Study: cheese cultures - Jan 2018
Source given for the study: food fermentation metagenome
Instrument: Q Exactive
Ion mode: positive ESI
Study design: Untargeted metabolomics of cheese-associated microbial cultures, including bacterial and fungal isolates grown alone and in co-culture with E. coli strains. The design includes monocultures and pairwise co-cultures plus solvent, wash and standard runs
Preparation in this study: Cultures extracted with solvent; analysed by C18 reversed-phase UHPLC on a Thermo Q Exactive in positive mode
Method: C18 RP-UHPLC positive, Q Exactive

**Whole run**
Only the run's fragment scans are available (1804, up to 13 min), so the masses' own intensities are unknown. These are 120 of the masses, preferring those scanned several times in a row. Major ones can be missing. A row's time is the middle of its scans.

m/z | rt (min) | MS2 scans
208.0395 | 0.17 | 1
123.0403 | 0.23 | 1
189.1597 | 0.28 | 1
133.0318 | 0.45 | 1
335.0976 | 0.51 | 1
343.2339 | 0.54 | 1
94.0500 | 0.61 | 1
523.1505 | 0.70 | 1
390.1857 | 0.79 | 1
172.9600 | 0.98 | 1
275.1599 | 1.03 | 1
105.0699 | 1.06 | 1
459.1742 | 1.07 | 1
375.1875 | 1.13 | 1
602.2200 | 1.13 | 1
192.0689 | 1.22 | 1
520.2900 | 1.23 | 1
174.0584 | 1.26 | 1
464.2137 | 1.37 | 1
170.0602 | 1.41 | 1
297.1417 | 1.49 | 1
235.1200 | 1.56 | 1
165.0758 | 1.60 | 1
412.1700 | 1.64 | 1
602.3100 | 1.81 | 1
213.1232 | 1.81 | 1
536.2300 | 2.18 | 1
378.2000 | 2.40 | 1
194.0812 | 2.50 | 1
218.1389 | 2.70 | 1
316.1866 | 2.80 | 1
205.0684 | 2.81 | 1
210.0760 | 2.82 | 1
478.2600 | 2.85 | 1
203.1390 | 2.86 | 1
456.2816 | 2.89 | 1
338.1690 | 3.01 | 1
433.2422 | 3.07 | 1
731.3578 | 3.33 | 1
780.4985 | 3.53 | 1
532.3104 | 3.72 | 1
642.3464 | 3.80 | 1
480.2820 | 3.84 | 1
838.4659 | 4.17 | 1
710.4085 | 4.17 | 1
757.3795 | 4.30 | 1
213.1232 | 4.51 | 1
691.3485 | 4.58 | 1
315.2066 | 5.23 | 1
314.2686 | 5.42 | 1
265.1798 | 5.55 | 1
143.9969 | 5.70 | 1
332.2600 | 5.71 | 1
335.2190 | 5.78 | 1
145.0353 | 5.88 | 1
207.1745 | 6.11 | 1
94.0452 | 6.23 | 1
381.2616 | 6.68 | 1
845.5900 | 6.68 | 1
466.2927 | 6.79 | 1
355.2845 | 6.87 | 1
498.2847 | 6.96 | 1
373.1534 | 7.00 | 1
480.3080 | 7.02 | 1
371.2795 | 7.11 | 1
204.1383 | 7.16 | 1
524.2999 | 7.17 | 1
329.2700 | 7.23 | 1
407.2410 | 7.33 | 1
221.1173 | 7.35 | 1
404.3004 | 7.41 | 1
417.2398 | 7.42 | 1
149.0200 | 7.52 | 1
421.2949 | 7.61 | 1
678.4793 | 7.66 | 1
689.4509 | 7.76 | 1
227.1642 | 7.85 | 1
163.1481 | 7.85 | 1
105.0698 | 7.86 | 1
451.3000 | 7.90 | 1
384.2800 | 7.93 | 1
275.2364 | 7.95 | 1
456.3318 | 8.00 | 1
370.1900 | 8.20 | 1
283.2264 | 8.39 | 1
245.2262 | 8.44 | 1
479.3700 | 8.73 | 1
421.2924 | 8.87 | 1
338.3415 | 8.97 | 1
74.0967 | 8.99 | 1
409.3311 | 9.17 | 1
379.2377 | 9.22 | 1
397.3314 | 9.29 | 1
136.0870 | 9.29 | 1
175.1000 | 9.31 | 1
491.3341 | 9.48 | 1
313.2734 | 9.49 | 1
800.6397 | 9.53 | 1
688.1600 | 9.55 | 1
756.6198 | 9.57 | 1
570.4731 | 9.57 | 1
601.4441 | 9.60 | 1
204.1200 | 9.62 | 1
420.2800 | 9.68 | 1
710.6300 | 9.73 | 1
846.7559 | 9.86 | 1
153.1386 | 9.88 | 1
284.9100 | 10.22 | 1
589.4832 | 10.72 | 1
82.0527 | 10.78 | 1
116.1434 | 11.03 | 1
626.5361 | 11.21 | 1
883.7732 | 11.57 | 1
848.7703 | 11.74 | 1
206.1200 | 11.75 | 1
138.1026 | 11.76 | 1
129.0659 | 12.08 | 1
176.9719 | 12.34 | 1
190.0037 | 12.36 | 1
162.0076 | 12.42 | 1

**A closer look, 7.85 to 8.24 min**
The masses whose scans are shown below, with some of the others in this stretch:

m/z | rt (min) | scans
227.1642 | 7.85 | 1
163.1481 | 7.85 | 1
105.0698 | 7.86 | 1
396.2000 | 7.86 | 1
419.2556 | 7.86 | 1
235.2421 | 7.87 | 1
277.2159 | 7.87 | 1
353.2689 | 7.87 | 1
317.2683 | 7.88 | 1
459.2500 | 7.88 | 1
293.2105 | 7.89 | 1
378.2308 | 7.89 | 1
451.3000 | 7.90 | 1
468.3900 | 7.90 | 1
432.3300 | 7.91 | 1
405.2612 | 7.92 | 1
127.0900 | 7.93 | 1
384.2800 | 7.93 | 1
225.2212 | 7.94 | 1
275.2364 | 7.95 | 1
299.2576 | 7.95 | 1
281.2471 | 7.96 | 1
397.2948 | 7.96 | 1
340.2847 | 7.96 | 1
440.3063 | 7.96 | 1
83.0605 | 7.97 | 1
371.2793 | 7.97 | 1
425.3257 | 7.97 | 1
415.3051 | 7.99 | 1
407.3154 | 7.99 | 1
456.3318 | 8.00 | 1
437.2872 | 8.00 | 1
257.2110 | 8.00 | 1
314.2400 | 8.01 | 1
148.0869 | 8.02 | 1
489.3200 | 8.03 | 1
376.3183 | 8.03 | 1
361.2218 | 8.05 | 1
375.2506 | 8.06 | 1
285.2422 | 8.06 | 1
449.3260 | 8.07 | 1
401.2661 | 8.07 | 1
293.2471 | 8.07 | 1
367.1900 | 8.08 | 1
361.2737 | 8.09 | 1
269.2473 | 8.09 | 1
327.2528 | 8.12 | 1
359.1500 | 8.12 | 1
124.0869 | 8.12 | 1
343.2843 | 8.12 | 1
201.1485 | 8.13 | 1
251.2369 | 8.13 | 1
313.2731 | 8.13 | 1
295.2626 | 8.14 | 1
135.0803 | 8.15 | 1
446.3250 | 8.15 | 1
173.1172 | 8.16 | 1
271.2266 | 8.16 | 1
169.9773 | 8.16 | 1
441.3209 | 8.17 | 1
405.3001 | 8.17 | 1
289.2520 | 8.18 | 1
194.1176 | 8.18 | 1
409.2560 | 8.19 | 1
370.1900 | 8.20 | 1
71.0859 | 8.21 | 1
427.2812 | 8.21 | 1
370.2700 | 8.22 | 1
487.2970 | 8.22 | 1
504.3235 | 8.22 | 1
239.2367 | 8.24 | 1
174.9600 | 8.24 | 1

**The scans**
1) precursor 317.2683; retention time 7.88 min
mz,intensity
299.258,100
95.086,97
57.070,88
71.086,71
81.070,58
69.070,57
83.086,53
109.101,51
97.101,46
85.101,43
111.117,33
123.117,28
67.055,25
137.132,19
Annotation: Tentatively the lipid MG 15:0 (C18H36O4, [M+H]+).
Peak formulas, by exact mass:
- 57.070 = C4H9+
- 67.055 = C5H7+
- 69.070 = C5H9+
- 71.086 = C5H11+
- 81.070 = C6H9+
- 83.086 = C6H11+
- 85.101 = C6H13+
- 95.086 = C7H11+
- 97.101 = C7H13+
- 109.101 = C8H13+
- 111.117 = C8H15+
- 123.117 = C9H15+
- 137.132 = C10H17+
- 299.258 = C18H35O3+

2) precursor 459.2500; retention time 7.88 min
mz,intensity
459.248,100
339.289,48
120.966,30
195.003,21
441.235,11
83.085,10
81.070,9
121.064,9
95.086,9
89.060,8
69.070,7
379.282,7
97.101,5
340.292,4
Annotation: Ion formula C21H41NaO7P+; adduct and structure open.

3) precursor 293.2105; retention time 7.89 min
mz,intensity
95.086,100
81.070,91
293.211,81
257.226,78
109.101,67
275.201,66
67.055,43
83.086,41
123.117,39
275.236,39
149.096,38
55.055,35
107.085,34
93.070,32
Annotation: Ion formula C18H29O3+; adduct and structure open. This scan alone may not settle the call.
Peak formulas, by exact mass:
- 55.055 = C4H7+
- 67.055 = C5H7+
- 81.070 = C6H9+
- 83.086 = C6H11+
- 93.070 = C7H9+
- 95.086 = C7H11+
- 107.085 = C8H11+
- 109.101 = C8H13+
- 123.117 = C9H15+
- 149.096 = C10H13O+
- 275.201 = C18H27O2+
- 293.211 = C18H29O3+ (precursor)
Chance of each structure:
- 10-OPDA, CCC=CCC1C=CC(=O)C1CCCCCCCC(=O)O as [M+H]+ 7%
- 8-(3-hydroxy-5-oxo-2-pent-2-enylcyclopentyl)octanoic acid, CCC=CCC1C(O)CC(=O)C1CCCCCCCC(=O)O as [M+H-H2O]+ 3%
- other 90%

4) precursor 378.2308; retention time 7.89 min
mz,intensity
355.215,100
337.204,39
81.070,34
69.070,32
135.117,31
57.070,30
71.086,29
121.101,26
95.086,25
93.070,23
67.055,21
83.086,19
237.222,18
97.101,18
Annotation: Small ions: 135.117 C10H15+, 121.101 C9H13+, 97.101 C7H13+, 95.086 C7H11+, 93.070 C7H9+, 83.086 C6H11+, 81.070 C6H9+, 71.086 C5H11+, 69.070 C5H9+, 67.055 C5H7+, 57.070 C4H9+.

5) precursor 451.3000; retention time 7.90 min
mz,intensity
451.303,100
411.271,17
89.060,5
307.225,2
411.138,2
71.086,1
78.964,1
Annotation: Small ions: 89.060 C4H9O2+, 71.086 C5H11+.

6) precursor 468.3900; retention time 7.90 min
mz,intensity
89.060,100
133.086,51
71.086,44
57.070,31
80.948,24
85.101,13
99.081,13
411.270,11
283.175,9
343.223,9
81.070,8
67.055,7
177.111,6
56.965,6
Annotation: [M+NH4]+ of C24H50O7; a weak lead is Hexaethylene glycol monododecyl ether, CCCCCCCCCCCCOCCOCCOCCOCCOCCOCCO or something close to it.
Peak formulas, by exact mass:
- 57.070 = C4H9+
- 67.055 = C5H7+
- 71.086 = C5H11+
- 81.070 = C6H9+
- 85.101 = C6H13+
- 99.081 = C6H11O+
- 283.175 = C12H27O7+

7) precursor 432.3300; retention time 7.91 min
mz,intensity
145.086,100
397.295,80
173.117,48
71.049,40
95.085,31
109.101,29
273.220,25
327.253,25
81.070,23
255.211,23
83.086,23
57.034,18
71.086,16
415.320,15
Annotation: Ion formula probably C23H46NO6+.
Peak formulas, by exact mass:
- 57.034 = C3H5O+
- 71.049 = C4H7O+
- 71.086 = C5H11+
- 81.070 = C6H9+
- 83.086 = C6H11+
- 95.085 = C7H11+
- 109.101 = C8H13+
- 145.086 = C7H13O3+
- 173.117 = C9H17O3+
- 327.253 = C19H35O4+
- 397.295 = C23H41O5+

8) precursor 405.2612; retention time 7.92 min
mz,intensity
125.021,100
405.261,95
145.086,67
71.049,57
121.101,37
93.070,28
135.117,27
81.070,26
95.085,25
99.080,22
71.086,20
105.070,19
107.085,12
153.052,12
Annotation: Ion formula probably C22H38NaO5+.
Peak formulas, by exact mass:
- 71.049 = C4H7O+
- 71.086 = C5H11+
- 81.070 = C6H9+
- 93.070 = C7H9+
- 95.085 = C7H11+
- 99.080 = C6H11O+
- 105.070 = C8H9+
- 107.085 = C8H11+
- 121.101 = C9H13+
- 125.021 = C4H6NaO3+
- 135.117 = C10H15+
- 145.086 = C7H13O3+
- 153.052 = C6H10NaO3+
- 405.261 = C22H38NaO5+ (precursor)

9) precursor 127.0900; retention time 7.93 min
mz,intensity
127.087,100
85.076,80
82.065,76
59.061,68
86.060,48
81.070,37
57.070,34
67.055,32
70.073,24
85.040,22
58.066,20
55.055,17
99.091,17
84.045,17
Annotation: Unassigned.

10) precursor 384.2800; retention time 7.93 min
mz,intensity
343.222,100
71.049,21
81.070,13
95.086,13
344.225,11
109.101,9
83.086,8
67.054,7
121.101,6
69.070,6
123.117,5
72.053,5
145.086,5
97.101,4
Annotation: Small ions: 123.117 C9H15+, 121.101 C9H13+, 109.101 C8H13+, 95.086 C7H11+, 83.086 C6H11+, 81.070 C6H9+, 71.049 C4H7O+, 69.070 C5H9+, 67.054 C5H7+.

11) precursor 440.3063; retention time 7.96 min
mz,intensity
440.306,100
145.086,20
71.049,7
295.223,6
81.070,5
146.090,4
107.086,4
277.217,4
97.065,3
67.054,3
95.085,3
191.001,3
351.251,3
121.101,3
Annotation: Small ions: 145.086 C7H13O3+, 121.101 C9H13+, 107.086 C8H11+, 97.065 C6H9O+, 95.085 C7H11+, 81.070 C6H9+, 71.049 C4H7O+, 67.054 C5H7+.

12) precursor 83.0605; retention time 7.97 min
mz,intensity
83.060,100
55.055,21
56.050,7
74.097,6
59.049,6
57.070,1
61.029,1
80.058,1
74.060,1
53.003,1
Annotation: Likely formula C4H6N2 ([M+H]+, ion C4H7N2+).

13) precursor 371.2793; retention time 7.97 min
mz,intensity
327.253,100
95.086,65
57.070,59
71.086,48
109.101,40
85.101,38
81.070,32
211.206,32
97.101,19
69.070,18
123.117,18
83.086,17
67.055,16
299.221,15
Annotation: Ion formula probably C21H39O5+.
Peak formulas, by exact mass:
- 57.070 = C4H9+
- 67.055 = C5H7+
- 69.070 = C5H9+
- 71.086 = C5H11+
- 81.070 = C6H9+
- 83.086 = C6H11+
- 85.101 = C6H13+
- 95.086 = C7H11+
- 97.101 = C7H13+
- 109.101 = C8H13+
- 123.117 = C9H15+
- 211.206 = C14H27O+
- 299.221 = C17H31O4+
- 327.253 = C19H35O4+

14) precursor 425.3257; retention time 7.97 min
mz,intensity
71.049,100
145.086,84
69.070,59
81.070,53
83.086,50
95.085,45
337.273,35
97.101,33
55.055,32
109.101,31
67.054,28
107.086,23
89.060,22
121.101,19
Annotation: Ion formula probably C25H45O5+.
Peak formulas, by exact mass:
- 55.055 = C4H7+
- 67.054 = C5H7+
- 69.070 = C5H9+
- 71.049 = C4H7O+
- 81.070 = C6H9+
- 83.086 = C6H11+
- 95.085 = C7H11+
- 97.101 = C7H13+
- 107.086 = C8H11+
- 109.101 = C8H13+
- 121.101 = C9H13+
- 145.086 = C7H13O3+
- 337.273 = C21H37O3+

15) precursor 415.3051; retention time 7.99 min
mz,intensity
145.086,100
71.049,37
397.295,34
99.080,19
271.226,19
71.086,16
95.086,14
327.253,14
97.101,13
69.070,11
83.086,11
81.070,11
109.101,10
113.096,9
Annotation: Ion formula probably C23H43O6+.
Peak formulas, by exact mass:
- 69.070 = C5H9+
- 71.049 = C4H7O+
- 71.086 = C5H11+
- 81.070 = C6H9+
- 83.086 = C6H11+
- 95.086 = C7H11+
- 97.101 = C7H13+
- 99.080 = C6H11O+
- 109.101 = C8H13+
- 113.096 = C7H13O+
- 145.086 = C7H13O3+
- 271.226 = C16H31O3+
- 327.253 = C19H35O4+
- 397.295 = C23H41O5+

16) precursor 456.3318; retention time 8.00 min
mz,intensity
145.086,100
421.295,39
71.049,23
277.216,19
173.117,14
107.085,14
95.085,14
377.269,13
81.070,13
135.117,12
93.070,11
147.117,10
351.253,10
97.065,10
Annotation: Ion formula C25H46NO6+; adduct and structure open. This ion alone may not settle the call.
Peak formulas, by exact mass:
- 71.049 = C4H7O+
- 81.070 = C6H9+
- 93.070 = C7H9+
- 95.085 = C7H11+
- 97.065 = C6H9O+
- 107.085 = C8H11+
- 135.117 = C10H15+
- 145.086 = C7H13O3+
- 147.117 = C11H15+
- 173.117 = C9H17O3+
- 277.216 = C18H29O2+
- 351.253 = C21H35O4+
- 377.269 = C23H37O4+
- 421.295 = C25H41O5+

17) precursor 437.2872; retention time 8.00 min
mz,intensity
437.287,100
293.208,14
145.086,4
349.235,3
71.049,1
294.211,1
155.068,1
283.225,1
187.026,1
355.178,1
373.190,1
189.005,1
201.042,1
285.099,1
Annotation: Ion formula probably C23H42NaO6+.
Peak formulas, by exact mass:
- 71.049 = C4H7O+
- 145.086 = C7H13O3+
- 155.068 = C6H12NaO3+
- 283.225 = C15H32NaO3+
- 293.208 = C16H30NaO3+
- 349.235 = C19H34NaO4+
- 437.287 = C23H42NaO6+ (precursor)

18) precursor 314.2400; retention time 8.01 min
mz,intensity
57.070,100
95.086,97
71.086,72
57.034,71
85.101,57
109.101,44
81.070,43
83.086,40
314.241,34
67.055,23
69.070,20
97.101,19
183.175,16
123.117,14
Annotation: Small ions: 109.101 C8H13+, 97.101 C7H13+, 95.086 C7H11+, 85.101 C6H13+, 83.086 C6H11+, 81.070 C6H9+, 71.086 C5H11+, 69.070 C5H9+, 67.055 C5H7+, 57.070 C4H9+, 57.034 C3H5O+.

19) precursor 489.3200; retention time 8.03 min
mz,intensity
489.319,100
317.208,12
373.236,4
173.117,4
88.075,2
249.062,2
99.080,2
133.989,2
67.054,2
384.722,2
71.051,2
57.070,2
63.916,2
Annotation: Small ions: 173.117 C9H17O3+, 99.080 C6H11O+, 88.075 C4H10NO+, 67.054 C5H7+, 57.070 C4H9+.

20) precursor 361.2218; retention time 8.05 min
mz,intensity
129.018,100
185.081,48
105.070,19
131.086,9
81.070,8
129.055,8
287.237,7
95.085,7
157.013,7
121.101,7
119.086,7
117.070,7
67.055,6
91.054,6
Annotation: [M+H]+ of C18H32O7; a weak lead is Tributyl citrate, CCCCOC(=O)CC(O)(CC(=O)OCCCC)C(=O)OCCCC or something close to it.
Peak formulas, by exact mass:
- 67.055 = C5H7+
- 81.070 = C6H9+
- 91.054 = C7H7+
- 95.085 = C7H11+
- 105.070 = C8H9+
- 117.070 = C9H9+
- 119.086 = C9H11+
- 121.101 = C9H13+
- 129.018 = C5H5O4+
- 129.055 = C6H9O3+
- 131.086 = C10H11+
- 157.013 = C6H5O5+
- 185.081 = C9H13O4+

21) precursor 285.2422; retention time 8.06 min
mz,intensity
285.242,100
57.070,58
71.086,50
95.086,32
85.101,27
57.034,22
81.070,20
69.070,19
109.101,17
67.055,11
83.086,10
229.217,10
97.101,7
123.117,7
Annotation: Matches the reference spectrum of MG 14:0: C17H34O4, ion [M+H-H2O]+.
Peak formulas, by exact mass:
- 57.034 = C3H5O+
- 57.070 = C4H9+
- 67.055 = C5H7+
- 69.070 = C5H9+
- 71.086 = C5H11+
- 81.070 = C6H9+
- 83.086 = C6H11+
- 85.101 = C6H13+
- 95.086 = C7H11+
- 97.101 = C7H13+
- 109.101 = C8H13+
- 123.117 = C9H15+
- 229.217 = C14H29O2+
- 285.242 = C17H33O3+ (precursor)

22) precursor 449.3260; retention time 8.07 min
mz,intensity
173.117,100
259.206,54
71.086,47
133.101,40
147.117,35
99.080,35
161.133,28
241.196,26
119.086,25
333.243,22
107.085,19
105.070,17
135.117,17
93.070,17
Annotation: Ion formula C27H45O5+; adduct and structure open. Likely class: Glycerolipids.
Peak formulas, by exact mass:
- 71.086 = C5H11+
- 93.070 = C7H9+
- 99.080 = C6H11O+
- 105.070 = C8H9+
- 107.085 = C8H11+
- 119.086 = C9H11+
- 133.101 = C10H13+
- 135.117 = C10H15+
- 147.117 = C11H15+
- 161.133 = C12H17+
- 173.117 = C9H17O3+
- 241.196 = C18H25+
- 259.206 = C18H27O+
- 333.243 = C21H33O3+

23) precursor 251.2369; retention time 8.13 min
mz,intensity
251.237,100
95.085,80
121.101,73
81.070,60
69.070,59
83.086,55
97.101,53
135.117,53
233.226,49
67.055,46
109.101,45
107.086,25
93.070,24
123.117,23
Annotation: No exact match. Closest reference: FA 18:1 ([M+H-H2O]+ 265.2526), shifted by -14.0157 (-CH2). Ion formula C17H31O+.
Peak formulas, by exact mass:
- 67.055 = C5H7+
- 69.070 = C5H9+
- 81.070 = C6H9+
- 83.086 = C6H11+
- 93.070 = C7H9+
- 95.085 = C7H11+
- 97.101 = C7H13+
- 107.086 = C8H11+
- 109.101 = C8H13+
- 121.101 = C9H13+
- 123.117 = C9H15+
- 135.117 = C10H15+
- 233.226 = C17H29+
- 251.237 = C17H31O+ (precursor)

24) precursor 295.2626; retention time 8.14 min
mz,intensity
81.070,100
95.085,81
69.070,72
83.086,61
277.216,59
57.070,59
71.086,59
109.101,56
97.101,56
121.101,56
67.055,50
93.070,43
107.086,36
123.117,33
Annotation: Tentatively the lipid FA 18:1;O methyl ester (C19H36O3, [M+H-H2O]+).
Peak formulas, by exact mass:
- 57.070 = C4H9+
- 67.055 = C5H7+
- 69.070 = C5H9+
- 71.086 = C5H11+
- 81.070 = C6H9+
- 83.086 = C6H11+
- 93.070 = C7H9+
- 95.085 = C7H11+
- 97.101 = C7H13+
- 107.086 = C8H11+
- 109.101 = C8H13+
- 121.101 = C9H13+
- 123.117 = C9H15+

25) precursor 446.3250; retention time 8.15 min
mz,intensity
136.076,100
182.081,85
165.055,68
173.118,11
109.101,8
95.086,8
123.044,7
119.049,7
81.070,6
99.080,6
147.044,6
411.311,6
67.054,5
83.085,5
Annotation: Ion formula C27H44NO4+; adduct and structure open. Likely class: Carboxylic acids and derivatives.
Peak formulas, by exact mass:
- 67.054 = C5H7+
- 81.070 = C6H9+
- 83.085 = C6H11+
- 95.086 = C7H11+
- 99.080 = C6H11O+
- 109.101 = C8H13+
- 119.049 = C8H7O+
- 123.044 = C7H7O2+
- 136.076 = C8H10NO+
- 147.044 = C9H7O2+
- 165.055 = C9H9O3+
- 173.118 = C9H17O3+
- 182.081 = C9H12NO3+

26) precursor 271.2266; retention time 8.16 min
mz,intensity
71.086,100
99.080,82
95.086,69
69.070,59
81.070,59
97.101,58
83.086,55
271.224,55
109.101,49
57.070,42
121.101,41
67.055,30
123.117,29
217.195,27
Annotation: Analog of FA 18:2;O; mass difference -26.0157, -C2H2. Formula C16H30O3, [M+H]+. Likely change: C2H2 fewer. The formula is firmer than the structure.
Peak formulas, by exact mass:
- 57.070 = C4H9+
- 67.055 = C5H7+
- 69.070 = C5H9+
- 71.086 = C5H11+
- 81.070 = C6H9+
- 83.086 = C6H11+
- 95.086 = C7H11+
- 97.101 = C7H13+
- 99.080 = C6H11O+
- 109.101 = C8H13+
- 121.101 = C9H13+
- 123.117 = C9H15+
- 217.195 = C16H25+
- 271.224 = C16H31O3+ (precursor)

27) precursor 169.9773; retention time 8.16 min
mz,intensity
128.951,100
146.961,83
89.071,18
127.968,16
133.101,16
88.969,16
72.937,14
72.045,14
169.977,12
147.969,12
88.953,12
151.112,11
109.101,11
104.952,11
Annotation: Likely inorganic or metal-containing ion.

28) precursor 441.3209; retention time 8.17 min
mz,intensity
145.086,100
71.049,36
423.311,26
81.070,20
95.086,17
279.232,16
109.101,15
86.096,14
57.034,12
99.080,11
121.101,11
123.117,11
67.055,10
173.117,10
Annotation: Best formula C25H44O6 as [M+H]+; not identified further.
Peak formulas, by exact mass:
- 57.034 = C3H5O+
- 67.055 = C5H7+
- 71.049 = C4H7O+
- 81.070 = C6H9+
- 95.086 = C7H11+
- 99.080 = C6H11O+
- 109.101 = C8H13+
- 121.101 = C9H13+
- 123.117 = C9H15+
- 145.086 = C7H13O3+
- 173.117 = C9H17O3+
- 279.232 = C18H31O2+
- 423.311 = C25H43O5+

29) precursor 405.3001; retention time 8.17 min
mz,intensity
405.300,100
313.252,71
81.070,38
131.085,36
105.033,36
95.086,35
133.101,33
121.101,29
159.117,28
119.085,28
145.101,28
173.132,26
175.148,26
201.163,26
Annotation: Likely formula C25H40O4 ([M+H]+, ion C25H41O4+).
Peak formulas, by exact mass:
- 81.070 = C6H9+
- 95.086 = C7H11+
- 105.033 = C7H5O+
- 119.085 = C9H11+
- 121.101 = C9H13+
- 131.085 = C10H11+
- 133.101 = C10H13+
- 145.101 = C11H13+
- 159.117 = C12H15+
- 173.132 = C13H17+
- 175.148 = C13H19+
- 201.163 = C15H21+
- 313.252 = C22H33O+
- 405.300 = C25H41O4+ (precursor)

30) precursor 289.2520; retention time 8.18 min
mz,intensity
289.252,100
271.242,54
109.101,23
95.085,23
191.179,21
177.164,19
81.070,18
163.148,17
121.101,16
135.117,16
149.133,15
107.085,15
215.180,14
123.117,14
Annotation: Ion formula C20H33O+; adduct and structure open.
Peak formulas, by exact mass:
- 81.070 = C6H9+
- 95.085 = C7H11+
- 107.085 = C8H11+
- 109.101 = C8H13+
- 121.101 = C9H13+
- 123.117 = C9H15+
- 135.117 = C10H15+
- 149.133 = C11H17+
- 163.148 = C12H19+
- 177.164 = C13H21+
- 191.179 = C14H23+
- 215.180 = C16H23+
- 271.242 = C20H31+
- 289.252 = C20H33O+ (precursor)

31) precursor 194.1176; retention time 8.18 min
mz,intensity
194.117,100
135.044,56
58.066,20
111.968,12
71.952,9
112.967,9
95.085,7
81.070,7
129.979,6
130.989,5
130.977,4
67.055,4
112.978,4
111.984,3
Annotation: Likely formula C11H16NO2 ([M]+, ion C11H16NO2+).
Peak formulas, by exact mass:
- 58.066 = C3H8N+
- 67.055 = C5H7+
- 81.070 = C6H9+
- 95.085 = C7H11+
- 135.044 = C8H7O2+
- 194.117 = C11H16NO2+ (precursor)
Chance of each structure for C11H16NO2 [M]+:
- (4-carboxyphenyl)methyl-trimethylazanium, C[N+](C)(C)Cc1ccc(C(=O)O)cc1 42%
- other 58%

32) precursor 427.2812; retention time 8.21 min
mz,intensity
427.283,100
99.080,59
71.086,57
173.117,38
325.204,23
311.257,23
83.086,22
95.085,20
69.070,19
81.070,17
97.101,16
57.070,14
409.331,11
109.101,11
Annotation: Appears at about the same time as scan 29, and together they fit one molecule, C25H40O4, as [M+H]+ there and [M+Na]+ here. Tentatively the lipid MG 22:5 (C25H40O4, [M+Na]+). This ion alone may not settle the call.
Peak formulas, by exact mass:
- 57.070 = C4H9+
- 69.070 = C5H9+
- 71.086 = C5H11+
- 81.070 = C6H9+
- 83.086 = C6H11+
- 95.085 = C7H11+
- 97.101 = C7H13+
- 99.080 = C6H11O+
- 109.101 = C8H13+
- 173.117 = C9H17O3+
- 311.257 = C19H35O3+
- 427.283 = C25H40NaO4+ (precursor)

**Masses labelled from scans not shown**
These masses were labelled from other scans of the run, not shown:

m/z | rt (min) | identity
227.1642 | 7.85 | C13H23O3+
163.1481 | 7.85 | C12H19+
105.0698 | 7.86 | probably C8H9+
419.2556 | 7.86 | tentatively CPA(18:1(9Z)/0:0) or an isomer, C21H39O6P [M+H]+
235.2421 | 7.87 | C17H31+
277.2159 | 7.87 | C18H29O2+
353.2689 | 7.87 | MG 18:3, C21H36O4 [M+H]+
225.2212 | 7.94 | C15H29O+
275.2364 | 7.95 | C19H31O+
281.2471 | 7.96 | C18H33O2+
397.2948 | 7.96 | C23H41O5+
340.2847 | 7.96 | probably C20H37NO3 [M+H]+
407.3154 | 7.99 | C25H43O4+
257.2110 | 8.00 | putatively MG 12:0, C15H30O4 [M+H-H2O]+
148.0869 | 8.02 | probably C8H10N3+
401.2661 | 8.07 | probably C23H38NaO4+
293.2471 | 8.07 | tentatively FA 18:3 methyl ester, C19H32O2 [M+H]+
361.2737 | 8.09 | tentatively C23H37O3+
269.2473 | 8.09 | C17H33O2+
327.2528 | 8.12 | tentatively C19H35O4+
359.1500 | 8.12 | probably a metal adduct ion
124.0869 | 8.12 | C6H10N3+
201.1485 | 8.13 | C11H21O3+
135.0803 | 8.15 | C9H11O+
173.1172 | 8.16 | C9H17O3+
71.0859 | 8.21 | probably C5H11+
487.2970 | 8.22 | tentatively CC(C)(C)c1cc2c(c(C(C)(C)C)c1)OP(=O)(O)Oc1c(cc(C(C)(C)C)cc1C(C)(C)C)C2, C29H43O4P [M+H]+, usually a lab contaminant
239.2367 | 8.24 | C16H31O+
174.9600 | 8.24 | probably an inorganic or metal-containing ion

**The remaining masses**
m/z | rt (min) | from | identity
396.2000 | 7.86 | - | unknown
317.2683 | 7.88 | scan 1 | tentatively MG 15:0, C18H36O4 [M+H]+
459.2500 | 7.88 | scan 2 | probably C21H41NaO7P+
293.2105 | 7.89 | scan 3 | probably C18H29O3+
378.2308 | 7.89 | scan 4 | unknown
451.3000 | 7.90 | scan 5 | unknown
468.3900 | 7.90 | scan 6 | tentatively Hexaethylene glycol monododecyl ether or an isomer, C24H50O7 [M+NH4]+, usually a lab contaminant
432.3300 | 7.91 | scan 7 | tentatively C23H46NO6+
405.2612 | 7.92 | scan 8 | tentatively C22H38NaO5+
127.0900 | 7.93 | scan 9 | unknown
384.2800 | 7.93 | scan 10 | unknown
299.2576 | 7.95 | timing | probably [M+H-H2O]+ of the molecule that gives 317.2683 (tentatively MG 15:0)
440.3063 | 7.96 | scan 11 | unknown
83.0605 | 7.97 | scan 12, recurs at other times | probably C4H6N2 [M+H]+ (perhaps background, or a peak's tail)
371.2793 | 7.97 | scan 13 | tentatively C21H39O5+
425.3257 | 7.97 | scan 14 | tentatively C25H45O5+
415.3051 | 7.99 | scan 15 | tentatively C23H43O6+
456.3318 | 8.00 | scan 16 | probably C25H46NO6+
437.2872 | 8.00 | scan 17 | tentatively C23H42NaO6+
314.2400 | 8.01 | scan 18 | unknown
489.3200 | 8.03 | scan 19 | unknown
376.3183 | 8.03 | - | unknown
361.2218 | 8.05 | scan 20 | tentatively Tributyl citrate or an isomer, C18H32O7 [M+H]+, usually a lab contaminant
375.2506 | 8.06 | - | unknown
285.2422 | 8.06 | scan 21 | putatively MG 14:0, C17H34O4 [M+H-H2O]+
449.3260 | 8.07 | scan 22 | C27H45O5+
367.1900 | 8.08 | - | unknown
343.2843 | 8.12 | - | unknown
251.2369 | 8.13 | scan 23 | C17H31O+
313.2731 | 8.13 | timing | probably [M+H]+ of the molecule that gives 295.2626 (tentatively FA 18:1;O methyl ester)
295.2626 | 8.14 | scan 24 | tentatively FA 18:1;O methyl ester, C19H36O3 [M+H-H2O]+
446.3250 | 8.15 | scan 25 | C27H44NO4+
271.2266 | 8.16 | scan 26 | probably C16H30O3 [M+H]+
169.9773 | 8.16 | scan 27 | probably an inorganic or metal-containing ion
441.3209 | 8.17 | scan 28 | probably C25H44O6 [M+H]+
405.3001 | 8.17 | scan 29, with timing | probably [M+H]+ of the molecule that gives 427.2812 (tentatively MG 22:5)
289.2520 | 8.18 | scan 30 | C20H33O+
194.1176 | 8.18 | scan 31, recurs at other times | probably C11H16NO2 [M]+ (perhaps background, or a peak's tail)
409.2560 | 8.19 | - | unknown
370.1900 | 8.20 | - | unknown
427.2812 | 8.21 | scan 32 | tentatively MG 22:5, C25H40O4 [M+Na]+
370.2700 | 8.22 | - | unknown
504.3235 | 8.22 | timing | probably [M+NH4]+ of the molecule that gives 487.2970 (C29H43O4P), usually a lab contaminant

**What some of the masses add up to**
- At 7.88 min, 2 masses probably come from one molecule, tentatively MG 15:0 (C18H36O4): 317.2683 [M+H]+ and 299.2576 [M+H-H2O]+.
- At 8.14 min, 2 masses probably come from one molecule, tentatively FA 18:1;O methyl ester (C19H36O3): 295.2626 [M+H-H2O]+ and 313.2731 [M+H]+.
- At 8.21 min, 2 masses probably come from one molecule, tentatively MG 22:5 (C25H40O4): 427.2812 [M+Na]+ and 405.3001 [M+H]+.
- At 8.22 min, 2 masses probably come from one molecule, tentatively CC(C)(C)c1cc2c(c(C(C)(C)C)c1)OP(=O)(O)Oc1c(cc(C(C)(C)C)cc1C(C)(C)C)C2 (C29H43O4P), usually a lab contaminant: 487.2970 [M+H]+ and 504.3235 [M+NH4]+.